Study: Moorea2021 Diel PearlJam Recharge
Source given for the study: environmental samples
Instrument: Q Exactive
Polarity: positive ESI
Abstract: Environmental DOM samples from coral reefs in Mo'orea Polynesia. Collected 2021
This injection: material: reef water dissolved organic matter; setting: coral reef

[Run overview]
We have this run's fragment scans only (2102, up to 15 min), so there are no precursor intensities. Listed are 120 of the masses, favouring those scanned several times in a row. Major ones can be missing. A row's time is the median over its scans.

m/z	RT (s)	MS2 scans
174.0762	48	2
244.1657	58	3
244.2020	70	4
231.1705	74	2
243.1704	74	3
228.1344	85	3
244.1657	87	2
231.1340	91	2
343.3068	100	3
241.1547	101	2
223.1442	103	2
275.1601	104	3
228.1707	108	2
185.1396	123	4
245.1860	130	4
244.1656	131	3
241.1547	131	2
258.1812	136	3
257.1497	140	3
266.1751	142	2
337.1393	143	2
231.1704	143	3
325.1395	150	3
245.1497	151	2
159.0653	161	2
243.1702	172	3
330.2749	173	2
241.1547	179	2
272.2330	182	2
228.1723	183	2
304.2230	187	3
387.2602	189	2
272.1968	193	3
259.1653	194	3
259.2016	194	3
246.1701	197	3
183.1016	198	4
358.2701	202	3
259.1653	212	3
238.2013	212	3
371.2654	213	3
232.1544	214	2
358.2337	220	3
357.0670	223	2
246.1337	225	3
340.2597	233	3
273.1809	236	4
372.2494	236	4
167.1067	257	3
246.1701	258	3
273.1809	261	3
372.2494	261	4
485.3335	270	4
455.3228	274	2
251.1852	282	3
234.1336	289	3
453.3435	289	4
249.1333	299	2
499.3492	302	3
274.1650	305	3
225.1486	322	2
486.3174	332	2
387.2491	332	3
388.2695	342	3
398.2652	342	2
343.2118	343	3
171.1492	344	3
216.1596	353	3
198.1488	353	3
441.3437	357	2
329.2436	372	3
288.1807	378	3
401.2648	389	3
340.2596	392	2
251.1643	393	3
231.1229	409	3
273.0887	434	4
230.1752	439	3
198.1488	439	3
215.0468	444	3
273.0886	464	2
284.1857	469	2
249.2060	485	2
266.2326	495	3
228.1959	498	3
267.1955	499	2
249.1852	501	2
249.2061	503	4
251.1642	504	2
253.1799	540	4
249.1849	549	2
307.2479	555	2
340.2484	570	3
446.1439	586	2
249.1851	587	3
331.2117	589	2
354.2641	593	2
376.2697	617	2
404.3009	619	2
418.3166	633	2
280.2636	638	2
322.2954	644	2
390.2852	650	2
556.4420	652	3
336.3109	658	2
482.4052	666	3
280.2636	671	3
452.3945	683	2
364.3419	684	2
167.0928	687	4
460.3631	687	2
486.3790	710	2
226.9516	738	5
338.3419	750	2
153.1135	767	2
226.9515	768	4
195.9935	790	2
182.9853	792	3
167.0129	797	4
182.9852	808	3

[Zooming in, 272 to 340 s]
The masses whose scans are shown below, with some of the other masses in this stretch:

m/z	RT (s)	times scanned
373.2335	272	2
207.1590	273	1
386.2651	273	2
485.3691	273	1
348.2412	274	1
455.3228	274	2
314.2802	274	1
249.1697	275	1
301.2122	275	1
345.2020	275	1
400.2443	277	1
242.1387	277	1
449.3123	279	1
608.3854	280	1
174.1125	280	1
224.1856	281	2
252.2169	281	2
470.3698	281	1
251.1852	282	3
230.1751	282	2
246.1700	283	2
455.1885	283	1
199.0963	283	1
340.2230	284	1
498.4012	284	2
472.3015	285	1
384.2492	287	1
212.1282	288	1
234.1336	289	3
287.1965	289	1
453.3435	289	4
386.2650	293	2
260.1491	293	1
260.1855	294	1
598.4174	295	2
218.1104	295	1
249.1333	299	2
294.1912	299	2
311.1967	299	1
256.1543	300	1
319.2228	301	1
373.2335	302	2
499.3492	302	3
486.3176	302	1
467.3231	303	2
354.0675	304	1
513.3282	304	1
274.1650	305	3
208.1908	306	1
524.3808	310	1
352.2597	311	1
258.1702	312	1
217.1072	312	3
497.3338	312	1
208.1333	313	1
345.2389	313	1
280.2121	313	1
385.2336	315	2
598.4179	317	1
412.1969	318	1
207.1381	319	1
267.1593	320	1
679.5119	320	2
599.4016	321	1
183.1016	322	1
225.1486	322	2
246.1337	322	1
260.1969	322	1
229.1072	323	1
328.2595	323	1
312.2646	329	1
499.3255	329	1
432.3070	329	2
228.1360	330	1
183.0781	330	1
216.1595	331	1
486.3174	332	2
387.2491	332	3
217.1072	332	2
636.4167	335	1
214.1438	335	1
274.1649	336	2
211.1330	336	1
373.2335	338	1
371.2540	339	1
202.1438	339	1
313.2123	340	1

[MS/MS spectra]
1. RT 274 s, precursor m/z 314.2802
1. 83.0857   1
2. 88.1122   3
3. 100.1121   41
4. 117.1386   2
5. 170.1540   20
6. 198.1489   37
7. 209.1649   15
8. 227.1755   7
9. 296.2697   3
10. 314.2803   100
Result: Ion C17H36N3O2+, likely [M+H]+ of C17H35N3O2; structure open. Estimated probability 0.98.
Annotated peaks: 88.1122 C5H14N+; 100.1121 C6H14N+; 117.1386 C6H17N2+; 170.1540 C10H20NO+; 198.1489 C11H20NO2+; 227.1755 C12H23N2O2+ (C5H13N lost); 296.2697 C17H34N3O+ (H2O lost); 314.2803 C17H36N3O2+ precursor
Ranked candidates for C17H35N3O2 [M+H]+: CCCCCNC(=O)CCCCC(=O)NCCCCCCN (in silico): 20%; none of these: 80%

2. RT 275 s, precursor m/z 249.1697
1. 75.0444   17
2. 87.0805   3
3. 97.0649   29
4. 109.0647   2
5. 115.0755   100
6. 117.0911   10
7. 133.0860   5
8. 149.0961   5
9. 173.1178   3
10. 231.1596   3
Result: Ion C12H25O5+, likely [M+H]+ of C12H24O5; structure open. Estimated probability 0.99.
Annotated peaks: 75.0444 C3H7O2+; 97.0649 C6H9O+; 115.0755 C6H11O2+; 117.0911 C6H13O2+; 133.0860 C6H13O3+; 149.0961 C10H13O+

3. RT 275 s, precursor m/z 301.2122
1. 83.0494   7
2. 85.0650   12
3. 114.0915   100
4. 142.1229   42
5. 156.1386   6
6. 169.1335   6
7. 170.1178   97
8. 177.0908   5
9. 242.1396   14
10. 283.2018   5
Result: Ion C15H29N2O4+, likely [M+H]+ of C15H28N2O4; structure open. Estimated probability 0.90.
Annotated peaks: 83.0494 C5H7O+; 85.0650 C5H9O+; 114.0915 C6H12NO+; 142.1229 C8H16NO+; 156.1386 C9H18NO+; 169.1335 C9H17N2O+; 170.1178 C9H16NO2+; 242.1396 C12H20NO4+ (C3H9N lost); 283.2018 C15H27N2O3+ (H2O lost)

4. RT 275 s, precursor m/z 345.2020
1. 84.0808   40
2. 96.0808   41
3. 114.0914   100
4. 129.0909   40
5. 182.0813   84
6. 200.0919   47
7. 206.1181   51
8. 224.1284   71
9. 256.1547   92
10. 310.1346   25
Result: Ion C16H29N2O6+, likely [M+H]+ of C16H28N2O6; structure open. Estimated probability 0.86.
Annotated peaks: 84.0808 C5H10N+; 96.0808 C6H10N+; 114.0914 C6H12NO+; 129.0909 C7H13O2+; 182.0813 C9H12NO3+; 200.0919 C9H14NO4+; 224.1284 C12H18NO3+; 256.1547 C13H22NO4+ (C3H7NO2 lost)

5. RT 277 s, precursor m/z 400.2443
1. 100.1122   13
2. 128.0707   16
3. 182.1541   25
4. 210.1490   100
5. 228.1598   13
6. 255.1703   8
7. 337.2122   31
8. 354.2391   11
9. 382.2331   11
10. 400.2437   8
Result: Ion C19H34N3O6+, likely [M+H]+ of C19H33N3O6; structure open. Estimated probability 0.80.
Annotated peaks: 100.1122 C6H14N+; 128.0707 C6H10NO2+; 182.1541 C11H20NO+; 210.1490 C12H20NO2+; 228.1598 C12H22NO3+; 255.1703 C13H23N2O3+; 337.2122 C18H29N2O4+ (CH5NO2 lost); 354.2391 C18H32N3O4+ (CH2O2 lost); 382.2331 C19H32N3O5+ (H2O lost); 400.2437 C19H34N3O6+ precursor

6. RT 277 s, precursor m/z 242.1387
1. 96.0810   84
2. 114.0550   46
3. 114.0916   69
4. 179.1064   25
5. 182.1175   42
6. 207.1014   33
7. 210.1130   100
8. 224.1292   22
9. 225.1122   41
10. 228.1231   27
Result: The ion is C12H20NO4+. Estimated probability 1.00.
Annotated peaks: 96.0810 C6H10N+; 114.0550 C5H8NO2+; 114.0916 C6H12NO+; 179.1064 C11H15O2+ (CH5NO2 lost); 182.1175 C10H16NO2+ (C2H4O2 lost); 207.1014 C12H15O3+ (H2O + NH3 lost); 210.1130 C11H16NO3+ (CH4O lost); 224.1292 C12H18NO3+ (H2O lost); 225.1122 C12H17O4+ (NH3 lost); 228.1231 C11H18NO4+ (CH2 lost)

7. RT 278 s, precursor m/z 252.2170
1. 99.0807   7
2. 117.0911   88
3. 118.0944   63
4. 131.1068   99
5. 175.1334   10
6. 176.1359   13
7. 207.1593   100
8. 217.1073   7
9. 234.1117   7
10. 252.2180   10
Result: Ion C12H30NO4+, likely [M+NH4]+ of C12H26O4; structure open. Estimated probability 0.93.
Annotated peaks: 99.0807 C6H11O+; 117.0911 C6H13O2+; 131.1068 C7H15O2+; 175.1334 C9H19O3+; 207.1593 C10H23O4+ (C2H7N lost); 252.2180 C12H30NO4+ precursor

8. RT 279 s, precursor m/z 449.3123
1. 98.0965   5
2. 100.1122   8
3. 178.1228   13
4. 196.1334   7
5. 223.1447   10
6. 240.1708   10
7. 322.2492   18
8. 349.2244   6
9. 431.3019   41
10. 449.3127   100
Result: The ion is C24H41N4O4+. Estimated probability 0.99.
Annotated peaks: 98.0965 C6H12N+; 100.1122 C6H14N+; 178.1228 C11H16NO+; 196.1334 C11H18NO2+; 223.1447 C12H19N2O2+; 240.1708 C12H22N3O2+; 322.2492 C18H32N3O2+; 349.2244 C18H29N4O3+; 431.3019 C24H39N4O3+ (H2O lost); 449.3127 C24H41N4O4+ precursor

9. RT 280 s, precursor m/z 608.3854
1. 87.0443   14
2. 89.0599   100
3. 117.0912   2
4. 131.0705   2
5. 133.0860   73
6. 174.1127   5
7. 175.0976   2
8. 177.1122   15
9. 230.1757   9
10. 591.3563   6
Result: Formula C26H54O14, ion [M+NH4]+. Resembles HO-PEG13-OH (OCCOCCOCCOCCOCCOCCOCCOCCOCCOCCOCCOCCOCCO) but not peak for peak; possibly an isomer.
Annotated peaks: 87.0443 C4H7O2+; 89.0599 C4H9O2+; 117.0912 C6H13O2+; 133.0860 C6H13O3+; 177.1122 C8H17O4+

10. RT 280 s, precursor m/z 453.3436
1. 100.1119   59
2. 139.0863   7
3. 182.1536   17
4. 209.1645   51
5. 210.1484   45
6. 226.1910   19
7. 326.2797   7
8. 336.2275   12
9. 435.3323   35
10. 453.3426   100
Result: The ion is C24H45N4O4+. Estimated probability 1.00.
Annotated peaks: 100.1119 C6H14N+; 139.0863 C7H11N2O+; 182.1536 C11H20NO+; 209.1645 C12H21N2O+; 210.1484 C12H20NO2+; 226.1910 C12H24N3O+; 326.2797 C18H36N3O2+; 336.2275 C18H30N3O3+; 435.3323 C24H43N4O3+ (H2O lost); 453.3426 C24H45N4O4+ precursor

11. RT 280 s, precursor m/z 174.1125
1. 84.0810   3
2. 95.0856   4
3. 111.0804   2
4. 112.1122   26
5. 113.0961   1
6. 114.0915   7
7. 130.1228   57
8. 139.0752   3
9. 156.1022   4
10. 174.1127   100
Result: The ion is C8H16NO3+. Possibly formed in the source. Estimated probability 1.00.
Annotated peaks: 84.0810 C5H10N+ (C3H6O3 lost); 95.0856 C7H11+ (CH5NO3 lost); 112.1122 C7H14N+ (CH2O3 lost); 114.0915 C6H12NO+ (C2H4O2 lost); 130.1228 C7H16NO+ (CO2 lost); 139.0752 C8H11O2+ (H2O + NH3 lost); 156.1022 C8H14NO2+ (H2O lost); 174.1127 C8H16NO3+ precursor

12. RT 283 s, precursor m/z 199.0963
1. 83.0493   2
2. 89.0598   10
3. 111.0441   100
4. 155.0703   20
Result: The ion is C10H15O4+. Estimated probability 0.99.
Annotated peaks: 89.0598 C4H9O2+; 111.0441 C6H7O2+ (C4H8O2 lost); 155.0703 C8H11O3+ (C2H4O lost)

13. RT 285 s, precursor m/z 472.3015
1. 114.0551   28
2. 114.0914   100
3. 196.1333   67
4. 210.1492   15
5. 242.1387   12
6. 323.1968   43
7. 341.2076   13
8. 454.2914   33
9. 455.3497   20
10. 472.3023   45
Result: Ion C23H42N3O7+, likely [M+H]+ of C23H41N3O7; structure open. Estimated probability 0.96.
Annotated peaks: 114.0551 C5H8NO2+; 114.0914 C6H12NO+; 196.1333 C11H18NO2+; 210.1492 C12H20NO2+; 242.1387 C12H20NO4+; 323.1968 C17H27N2O4+; 341.2076 C17H29N2O5+; 454.2914 C23H40N3O6+ (H2O lost); 472.3023 C23H42N3O7+ precursor

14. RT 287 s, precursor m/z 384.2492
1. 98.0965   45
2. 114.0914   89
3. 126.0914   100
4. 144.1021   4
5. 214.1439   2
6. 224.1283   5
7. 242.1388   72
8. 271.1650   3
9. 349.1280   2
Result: C19H34N3O5+ fits the precursor's mass; [M+H]+ of C19H33N3O5. Structure not assigned.
Annotated peaks: 98.0965 C6H12N+; 114.0914 C6H12NO+; 126.0914 C7H12NO+; 224.1283 C12H18NO3+; 242.1388 C12H20NO4+

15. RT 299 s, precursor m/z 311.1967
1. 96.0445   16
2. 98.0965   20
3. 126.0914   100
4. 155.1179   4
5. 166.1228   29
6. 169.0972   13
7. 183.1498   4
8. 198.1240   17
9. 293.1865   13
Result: The ion is C16H27N2O4+. Estimated probability 0.93.
Annotated peaks: 96.0445 C5H6NO+; 98.0965 C6H12N+; 126.0914 C7H12NO+; 155.1179 C8H15N2O+; 166.1228 C10H16NO+; 169.0972 C8H13N2O2+; 293.1865 C16H25N2O3+ (H2O lost)

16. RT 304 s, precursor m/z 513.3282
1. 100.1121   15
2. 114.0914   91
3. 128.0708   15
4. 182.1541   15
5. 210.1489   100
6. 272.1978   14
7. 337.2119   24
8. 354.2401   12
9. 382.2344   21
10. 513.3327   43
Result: Ion C25H45N4O7+, likely [M+H]+ of C25H44N4O7; structure open. Estimated probability 0.95.
Annotated peaks: 100.1121 C6H14N+; 114.0914 C6H12NO+; 128.0708 C6H10NO2+; 182.1541 C11H20NO+; 210.1489 C12H20NO2+; 272.1978 C13H26N3O3+; 337.2119 C18H29N2O4+; 382.2344 C19H32N3O5+; 513.3327 C25H45N4O7+ precursor

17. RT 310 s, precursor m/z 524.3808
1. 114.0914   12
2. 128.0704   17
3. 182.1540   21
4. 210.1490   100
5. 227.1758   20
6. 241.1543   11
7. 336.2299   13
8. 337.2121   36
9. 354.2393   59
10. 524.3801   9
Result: Tentative composition C27H50N5O5+. Estimated probability 0.71.
Annotated peaks: 114.0914 C6H12NO+; 128.0704 C6H10NO2+; 182.1540 C11H20NO+; 210.1490 C12H20NO2+; 227.1758 C12H23N2O2+; 241.1543 C12H21N2O3+; 336.2299 C20H32O4+•; 337.2121 C18H29N2O4+; 354.2393 C18H32N3O4+; 524.3801 C27H50N5O5+ precursor

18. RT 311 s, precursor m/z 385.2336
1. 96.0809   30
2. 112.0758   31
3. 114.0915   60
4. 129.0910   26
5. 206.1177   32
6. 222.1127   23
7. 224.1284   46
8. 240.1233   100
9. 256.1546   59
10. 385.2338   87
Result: Ion C19H33N2O6+, likely [M+H]+ of C19H32N2O6; structure open. Estimated probability 0.85.
Annotated peaks: 96.0809 C6H10N+; 112.0758 C6H10NO+; 114.0915 C6H12NO+; 129.0910 C7H13O2+; 206.1177 C12H16NO2+; 222.1127 C12H16NO3+; 224.1284 C12H18NO3+; 240.1233 C12H18NO4+; 256.1546 C13H22NO4+; 385.2338 C19H33N2O6+ precursor

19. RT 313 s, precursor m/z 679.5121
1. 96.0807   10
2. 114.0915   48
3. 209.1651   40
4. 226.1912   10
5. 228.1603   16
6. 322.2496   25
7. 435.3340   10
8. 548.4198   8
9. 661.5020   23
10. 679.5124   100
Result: The ion is C36H67N6O6+. Estimated probability 0.90. Likely class: Lactams.
Annotated peaks: 96.0807 C6H10N+; 114.0915 C6H12NO+; 209.1651 C12H21N2O+; 226.1912 C12H24N3O+; 228.1603 C12H22NO3+; 322.2496 C18H32N3O2+; 435.3340 C24H43N4O3+; 661.5020 C36H65N6O5+ (H2O lost); 679.5124 C36H67N6O6+ precursor

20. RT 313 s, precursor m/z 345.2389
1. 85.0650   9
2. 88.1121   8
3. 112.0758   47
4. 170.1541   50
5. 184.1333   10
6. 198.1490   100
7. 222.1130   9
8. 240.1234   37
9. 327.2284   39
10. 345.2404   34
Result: Tentative composition C17H33N2O5+. Estimated probability 0.53.
Annotated peaks: 85.0650 C5H9O+; 88.1121 C5H14N+; 112.0758 C6H10NO+; 170.1541 C10H20NO+; 184.1333 C10H18NO2+; 198.1490 C11H20NO2+; 327.2284 C17H31N2O4+ (H2O lost); 345.2404 C17H33N2O5+ precursor

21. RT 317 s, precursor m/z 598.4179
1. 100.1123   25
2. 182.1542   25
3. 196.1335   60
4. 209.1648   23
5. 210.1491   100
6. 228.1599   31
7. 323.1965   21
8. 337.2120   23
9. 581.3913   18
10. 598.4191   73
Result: Ion C30H56N5O7+, likely [M+H]+ of C30H55N5O7; structure open. Estimated probability 0.96.
Annotated peaks: 100.1123 C6H14N+; 182.1542 C11H20NO+; 196.1335 C11H18NO2+; 209.1648 C12H21N2O+; 210.1491 C12H20NO2+; 228.1599 C12H22NO3+; 323.1965 C17H27N2O4+; 337.2120 C18H29N2O4+; 581.3913 C30H53N4O7+ (NH3 lost); 598.4191 C30H56N5O7+ precursor

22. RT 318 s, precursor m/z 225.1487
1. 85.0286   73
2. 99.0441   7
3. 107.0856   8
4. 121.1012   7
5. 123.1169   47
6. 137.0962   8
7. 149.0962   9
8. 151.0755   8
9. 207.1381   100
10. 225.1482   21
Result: The ion is C13H21O3+. Estimated probability 1.00.
Annotated peaks: 85.0286 C4H5O2+; 99.0441 C5H7O2+; 107.0856 C8H11+; 121.1012 C9H13+; 123.1169 C9H15+; 137.0962 C9H13O+ (C4H8O2 lost); 149.0962 C10H13O+ (C3H8O2 lost); 151.0755 C9H11O2+ (C4H10O lost); 207.1381 C13H19O2+ (H2O lost); 225.1482 C13H21O3+ precursor

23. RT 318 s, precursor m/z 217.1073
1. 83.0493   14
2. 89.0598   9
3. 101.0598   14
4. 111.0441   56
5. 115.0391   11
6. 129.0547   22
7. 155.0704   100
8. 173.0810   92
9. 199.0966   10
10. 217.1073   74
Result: The ion is C10H17O5+. Estimated probability 0.99.
Annotated peaks: 83.0493 C5H7O+; 89.0598 C4H9O2+; 101.0598 C5H9O2+; 111.0441 C6H7O2+; 115.0391 C5H7O3+; 129.0547 C6H9O3+ (C4H8O2 lost); 155.0704 C8H11O3+ (C2H6O2 lost); 173.0810 C8H13O4+ (C2H4O lost); 199.0966 C10H15O4+ (H2O lost); 217.1073 C10H17O5+ precursor

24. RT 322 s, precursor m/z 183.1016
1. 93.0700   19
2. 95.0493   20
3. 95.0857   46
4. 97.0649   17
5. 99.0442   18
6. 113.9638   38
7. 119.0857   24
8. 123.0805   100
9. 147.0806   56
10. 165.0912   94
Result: The ion is C10H15O3+. Estimated probability 1.00.
Annotated peaks: 93.0700 C7H9+ (C3H6O3 lost); 95.0493 C6H7O+ (C4H8O2 lost); 95.0857 C7H11+ (C3H4O3 lost); 97.0649 C6H9O+ (C4H6O2 lost); 99.0442 C5H7O2+ (C5H8O lost); 119.0857 C9H11+ (CH2O2 + H2O lost); 123.0805 C8H11O+ (C2H4O2 lost); 147.0806 C10H11O+ (2 H2O lost); 165.0912 C10H13O2+ (H2O lost)

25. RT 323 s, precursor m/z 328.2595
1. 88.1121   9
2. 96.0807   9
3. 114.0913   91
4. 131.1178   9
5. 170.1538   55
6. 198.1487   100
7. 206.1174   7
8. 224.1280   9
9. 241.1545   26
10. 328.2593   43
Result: Ion C17H34N3O3+, likely [M+H]+ of C17H33N3O3; structure open. Estimated probability 0.94.
Annotated peaks: 88.1121 C5H14N+; 96.0807 C6H10N+; 114.0913 C6H12NO+; 131.1178 C6H15N2O+; 170.1538 C10H20NO+; 198.1487 C11H20NO2+; 241.1545 C12H21N2O3+ (C5H13N lost); 328.2593 C17H34N3O3+ precursor

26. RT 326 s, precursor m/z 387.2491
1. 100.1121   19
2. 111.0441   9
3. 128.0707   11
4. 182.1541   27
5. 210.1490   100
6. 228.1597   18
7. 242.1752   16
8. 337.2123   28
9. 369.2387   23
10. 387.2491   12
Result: The ion is C19H35N2O6+. Estimated probability 1.00.
Annotated peaks: 100.1121 C6H14N+; 111.0441 C6H7O2+; 128.0707 C6H10NO2+; 182.1541 C11H20NO+; 210.1490 C12H20NO2+; 228.1597 C12H22NO3+; 242.1752 C13H24NO3+; 337.2123 C18H29N2O4+; 369.2387 C19H33N2O5+ (H2O lost); 387.2491 C19H35N2O6+ precursor

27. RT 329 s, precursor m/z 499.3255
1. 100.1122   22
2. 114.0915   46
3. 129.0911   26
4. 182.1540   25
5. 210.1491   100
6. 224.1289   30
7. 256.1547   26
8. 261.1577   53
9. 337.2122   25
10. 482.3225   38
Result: By mass alone: 129.0911 C7H13O2+, 114.0915 C6H12NO+, 100.1122 C6H14N+.

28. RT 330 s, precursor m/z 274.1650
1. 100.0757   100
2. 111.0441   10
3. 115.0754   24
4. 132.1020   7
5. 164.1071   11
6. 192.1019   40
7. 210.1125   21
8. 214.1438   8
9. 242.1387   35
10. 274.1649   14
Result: Ion C13H24NO5+, likely [M+H]+ of C13H23NO5; structure open. Estimated probability 0.99. Likely class: Fatty Acyls.
Annotated peaks: 100.0757 C5H10NO+; 111.0441 C6H7O2+; 115.0754 C6H11O2+; 132.1020 C6H14NO2+; 164.1071 C10H14NO+; 192.1019 C11H14NO2+; 210.1125 C11H16NO3+; 214.1438 C11H20NO3+ (C2H4O2 lost); 242.1387 C12H20NO4+ (CH4O lost); 274.1649 C13H24NO5+ precursor

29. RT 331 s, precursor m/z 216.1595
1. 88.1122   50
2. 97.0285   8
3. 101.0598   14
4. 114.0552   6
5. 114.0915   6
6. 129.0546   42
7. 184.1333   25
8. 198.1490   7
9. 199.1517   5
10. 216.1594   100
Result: Ion C11H22NO3+, likely [M+H]+ of C11H21NO3; structure open. Estimated probability 0.98.
Annotated peaks: 88.1122 C5H14N+; 97.0285 C5H5O2+; 101.0598 C5H9O2+; 114.0552 C5H8NO2+; 114.0915 C6H12NO+; 129.0546 C6H9O3+ (C5H13N lost); 184.1333 C10H18NO2+ (CH4O lost); 198.1490 C11H20NO2+ (H2O lost); 216.1594 C11H22NO3+ precursor

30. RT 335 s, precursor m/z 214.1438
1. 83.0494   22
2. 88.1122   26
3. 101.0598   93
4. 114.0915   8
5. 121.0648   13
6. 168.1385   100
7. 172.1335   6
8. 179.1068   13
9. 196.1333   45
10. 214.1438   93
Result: Ion C11H20NO3+, likely [M+H]+ of C11H19NO3; structure open. Estimated probability 0.98.
Annotated peaks: 83.0494 C5H7O+; 88.1122 C5H14N+; 101.0598 C5H9O2+; 114.0915 C6H12NO+; 121.0648 C8H9O+; 168.1385 C10H18NO+ (CH2O2 lost); 172.1335 C9H18NO2+ (C2H2O lost); 179.1068 C11H15O2+ (H2O + NH3 lost); 196.1333 C11H18NO2+ (H2O lost); 214.1438 C11H20NO3+ precursor

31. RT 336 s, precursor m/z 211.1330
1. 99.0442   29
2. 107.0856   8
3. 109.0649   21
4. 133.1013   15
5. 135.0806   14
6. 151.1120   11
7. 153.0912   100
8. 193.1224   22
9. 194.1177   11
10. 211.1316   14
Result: The ion is C12H19O3+. Estimated probability 1.00.
Annotated peaks: 99.0442 C5H7O2+; 107.0856 C8H11+; 109.0649 C7H9O+; 133.1013 C10H13+ (C2H6O3 lost); 135.0806 C9H11O+ (C3H8O2 lost); 151.1120 C10H15O+ (C2H4O2 lost); 153.0912 C9H13O2+ (C3H6O lost); 193.1224 C12H17O2+ (H2O lost); 211.1316 C12H19O3+ precursor

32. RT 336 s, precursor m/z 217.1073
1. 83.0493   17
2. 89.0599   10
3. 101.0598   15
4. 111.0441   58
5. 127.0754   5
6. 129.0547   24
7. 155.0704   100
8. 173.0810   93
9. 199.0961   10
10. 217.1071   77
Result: The ion is C10H17O5+. Estimated probability 0.99.
Annotated peaks: 83.0493 C5H7O+; 89.0599 C4H9O2+; 101.0598 C5H9O2+; 111.0441 C6H7O2+; 127.0754 C7H11O2+ (C3H6O3 lost); 129.0547 C6H9O3+ (C4H8O2 lost); 155.0704 C8H11O3+ (C2H6O2 lost); 173.0810 C8H13O4+ (C2H4O lost); 199.0961 C10H15O4+ (H2O lost); 217.1071 C10H17O5+ precursor

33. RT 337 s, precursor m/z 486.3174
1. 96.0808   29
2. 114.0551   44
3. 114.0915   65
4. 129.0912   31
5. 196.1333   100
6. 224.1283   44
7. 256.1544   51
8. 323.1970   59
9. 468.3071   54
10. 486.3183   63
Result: Ion C24H44N3O7+, likely [M+H]+ of C24H43N3O7; structure open. Estimated probability 0.98.
Annotated peaks: 96.0808 C6H10N+; 114.0551 C5H8NO2+; 114.0915 C6H12NO+; 129.0912 C7H13O2+; 196.1333 C11H18NO2+; 224.1283 C12H18NO3+; 256.1544 C13H22NO4+; 323.1970 C17H27N2O4+; 468.3071 C24H42N3O6+ (H2O lost); 486.3183 C24H44N3O7+ precursor

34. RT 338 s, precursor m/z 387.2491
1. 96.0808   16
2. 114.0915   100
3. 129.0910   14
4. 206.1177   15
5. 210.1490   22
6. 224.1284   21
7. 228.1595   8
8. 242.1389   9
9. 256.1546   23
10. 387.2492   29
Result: Ion C19H35N2O6+, likely [M+H]+ of C19H34N2O6; structure open. Estimated probability 1.00.
Annotated peaks: 96.0808 C6H10N+; 114.0915 C6H12NO+; 129.0910 C7H13O2+; 206.1177 C12H16NO2+; 210.1490 C12H20NO2+; 224.1284 C12H18NO3+; 228.1595 C12H22NO3+; 242.1389 C12H20NO4+; 256.1546 C13H22NO4+; 387.2492 C19H35N2O6+ precursor

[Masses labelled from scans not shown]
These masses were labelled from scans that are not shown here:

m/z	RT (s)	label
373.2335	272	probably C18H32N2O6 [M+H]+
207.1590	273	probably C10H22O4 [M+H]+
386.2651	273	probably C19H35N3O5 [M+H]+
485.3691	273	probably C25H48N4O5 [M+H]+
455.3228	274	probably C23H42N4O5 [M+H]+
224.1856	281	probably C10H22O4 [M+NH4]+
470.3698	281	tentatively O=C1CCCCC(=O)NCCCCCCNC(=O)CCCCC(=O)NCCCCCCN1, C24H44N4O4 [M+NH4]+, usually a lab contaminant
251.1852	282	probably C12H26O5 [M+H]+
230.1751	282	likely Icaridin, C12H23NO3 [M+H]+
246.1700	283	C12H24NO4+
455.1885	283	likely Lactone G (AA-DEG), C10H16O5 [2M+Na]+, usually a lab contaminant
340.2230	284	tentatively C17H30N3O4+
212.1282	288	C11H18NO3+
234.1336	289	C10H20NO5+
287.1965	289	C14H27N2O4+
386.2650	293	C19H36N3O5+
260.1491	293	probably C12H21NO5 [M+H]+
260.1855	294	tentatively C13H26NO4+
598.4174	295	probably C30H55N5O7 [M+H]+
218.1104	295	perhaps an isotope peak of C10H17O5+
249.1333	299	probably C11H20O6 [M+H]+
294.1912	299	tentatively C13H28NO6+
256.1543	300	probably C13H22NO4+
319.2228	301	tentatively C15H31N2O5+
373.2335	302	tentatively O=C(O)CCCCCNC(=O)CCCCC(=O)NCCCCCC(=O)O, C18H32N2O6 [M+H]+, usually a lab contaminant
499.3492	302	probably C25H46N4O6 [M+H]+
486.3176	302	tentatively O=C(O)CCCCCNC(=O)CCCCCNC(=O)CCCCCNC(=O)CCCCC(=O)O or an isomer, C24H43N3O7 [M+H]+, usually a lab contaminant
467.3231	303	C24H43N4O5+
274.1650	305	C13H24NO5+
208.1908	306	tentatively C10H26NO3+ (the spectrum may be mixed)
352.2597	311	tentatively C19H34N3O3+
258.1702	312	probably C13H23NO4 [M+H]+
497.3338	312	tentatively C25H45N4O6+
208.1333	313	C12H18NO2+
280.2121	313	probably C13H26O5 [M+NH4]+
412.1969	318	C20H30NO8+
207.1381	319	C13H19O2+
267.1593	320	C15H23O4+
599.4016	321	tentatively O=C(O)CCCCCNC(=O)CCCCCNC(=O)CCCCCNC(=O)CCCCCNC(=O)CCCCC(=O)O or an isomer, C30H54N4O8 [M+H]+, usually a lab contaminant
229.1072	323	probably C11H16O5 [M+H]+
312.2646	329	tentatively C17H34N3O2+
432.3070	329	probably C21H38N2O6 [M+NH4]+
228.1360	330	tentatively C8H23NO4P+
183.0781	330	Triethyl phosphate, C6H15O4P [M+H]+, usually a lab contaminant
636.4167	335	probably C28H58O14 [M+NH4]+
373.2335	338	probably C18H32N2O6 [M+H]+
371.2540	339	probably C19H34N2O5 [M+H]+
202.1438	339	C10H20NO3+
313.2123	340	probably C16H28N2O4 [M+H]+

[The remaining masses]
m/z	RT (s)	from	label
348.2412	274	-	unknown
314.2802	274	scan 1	probably C17H35N3O2 [M+H]+
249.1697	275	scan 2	probably C12H24O5 [M+H]+
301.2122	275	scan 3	probably C15H28N2O4 [M+H]+
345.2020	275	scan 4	probably C16H28N2O6 [M+H]+
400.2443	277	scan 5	probably C19H33N3O6 [M+H]+
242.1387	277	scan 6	C12H20NO4+
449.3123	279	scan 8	C24H41N4O4+
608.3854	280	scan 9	tentatively HO-PEG13-OH or an isomer, C26H54O14 [M+NH4]+, usually a lab contaminant
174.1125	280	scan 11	C8H16NO3+
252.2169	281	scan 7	probably C12H26O4 [M+NH4]+
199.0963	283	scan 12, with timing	probably [M+H-H2O]+ of the molecule that gives 455.1885 (likely Lactone G (AA-DEG)), usually a lab contaminant
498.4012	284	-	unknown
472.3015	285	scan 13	probably C23H41N3O7 [M+H]+
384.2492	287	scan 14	probably C19H33N3O5 [M+H]+
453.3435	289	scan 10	C24H45N4O4+
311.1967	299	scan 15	C16H27N2O4+
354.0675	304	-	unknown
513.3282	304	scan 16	probably C25H44N4O7 [M+H]+
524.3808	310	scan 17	tentatively C27H50N5O5+
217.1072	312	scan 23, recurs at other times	C10H17O5+ (perhaps background, or a peak's tail)
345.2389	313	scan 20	tentatively C17H33N2O5+
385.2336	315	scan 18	probably C19H32N2O6 [M+H]+
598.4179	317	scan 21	probably C30H55N5O7 [M+H]+
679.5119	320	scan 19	C36H67N6O6+
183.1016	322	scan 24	C10H15O3+
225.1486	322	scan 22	C13H21O3+
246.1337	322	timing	probably [M+NH4]+ of the molecule that gives 229.1072 (C11H16O5)
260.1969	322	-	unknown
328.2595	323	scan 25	probably C17H33N3O3 [M+H]+
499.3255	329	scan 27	unknown
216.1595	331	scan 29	probably C11H21NO3 [M+H]+
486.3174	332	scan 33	probably C24H43N3O7 [M+H]+
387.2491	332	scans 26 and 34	probably C19H34N2O6 [M+H]+
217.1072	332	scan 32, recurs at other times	C10H17O5+ (perhaps background, or a peak's tail)
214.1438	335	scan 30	probably C11H19NO3 [M+H]+
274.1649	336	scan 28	probably C13H23NO5 [M+H]+
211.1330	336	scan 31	C12H19O3+

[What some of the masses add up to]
- At 283 s, 2 masses probably come from one molecule, likely Lactone G (AA-DEG) (C10H16O5), usually a lab contaminant: 455.1885 [2M+Na]+ and 199.0963 [M+H-H2O]+.
- At 323 s, 2 masses probably come from one molecule, C11H16O5: 229.1072 [M+H]+ and 246.1337 [M+NH4]+.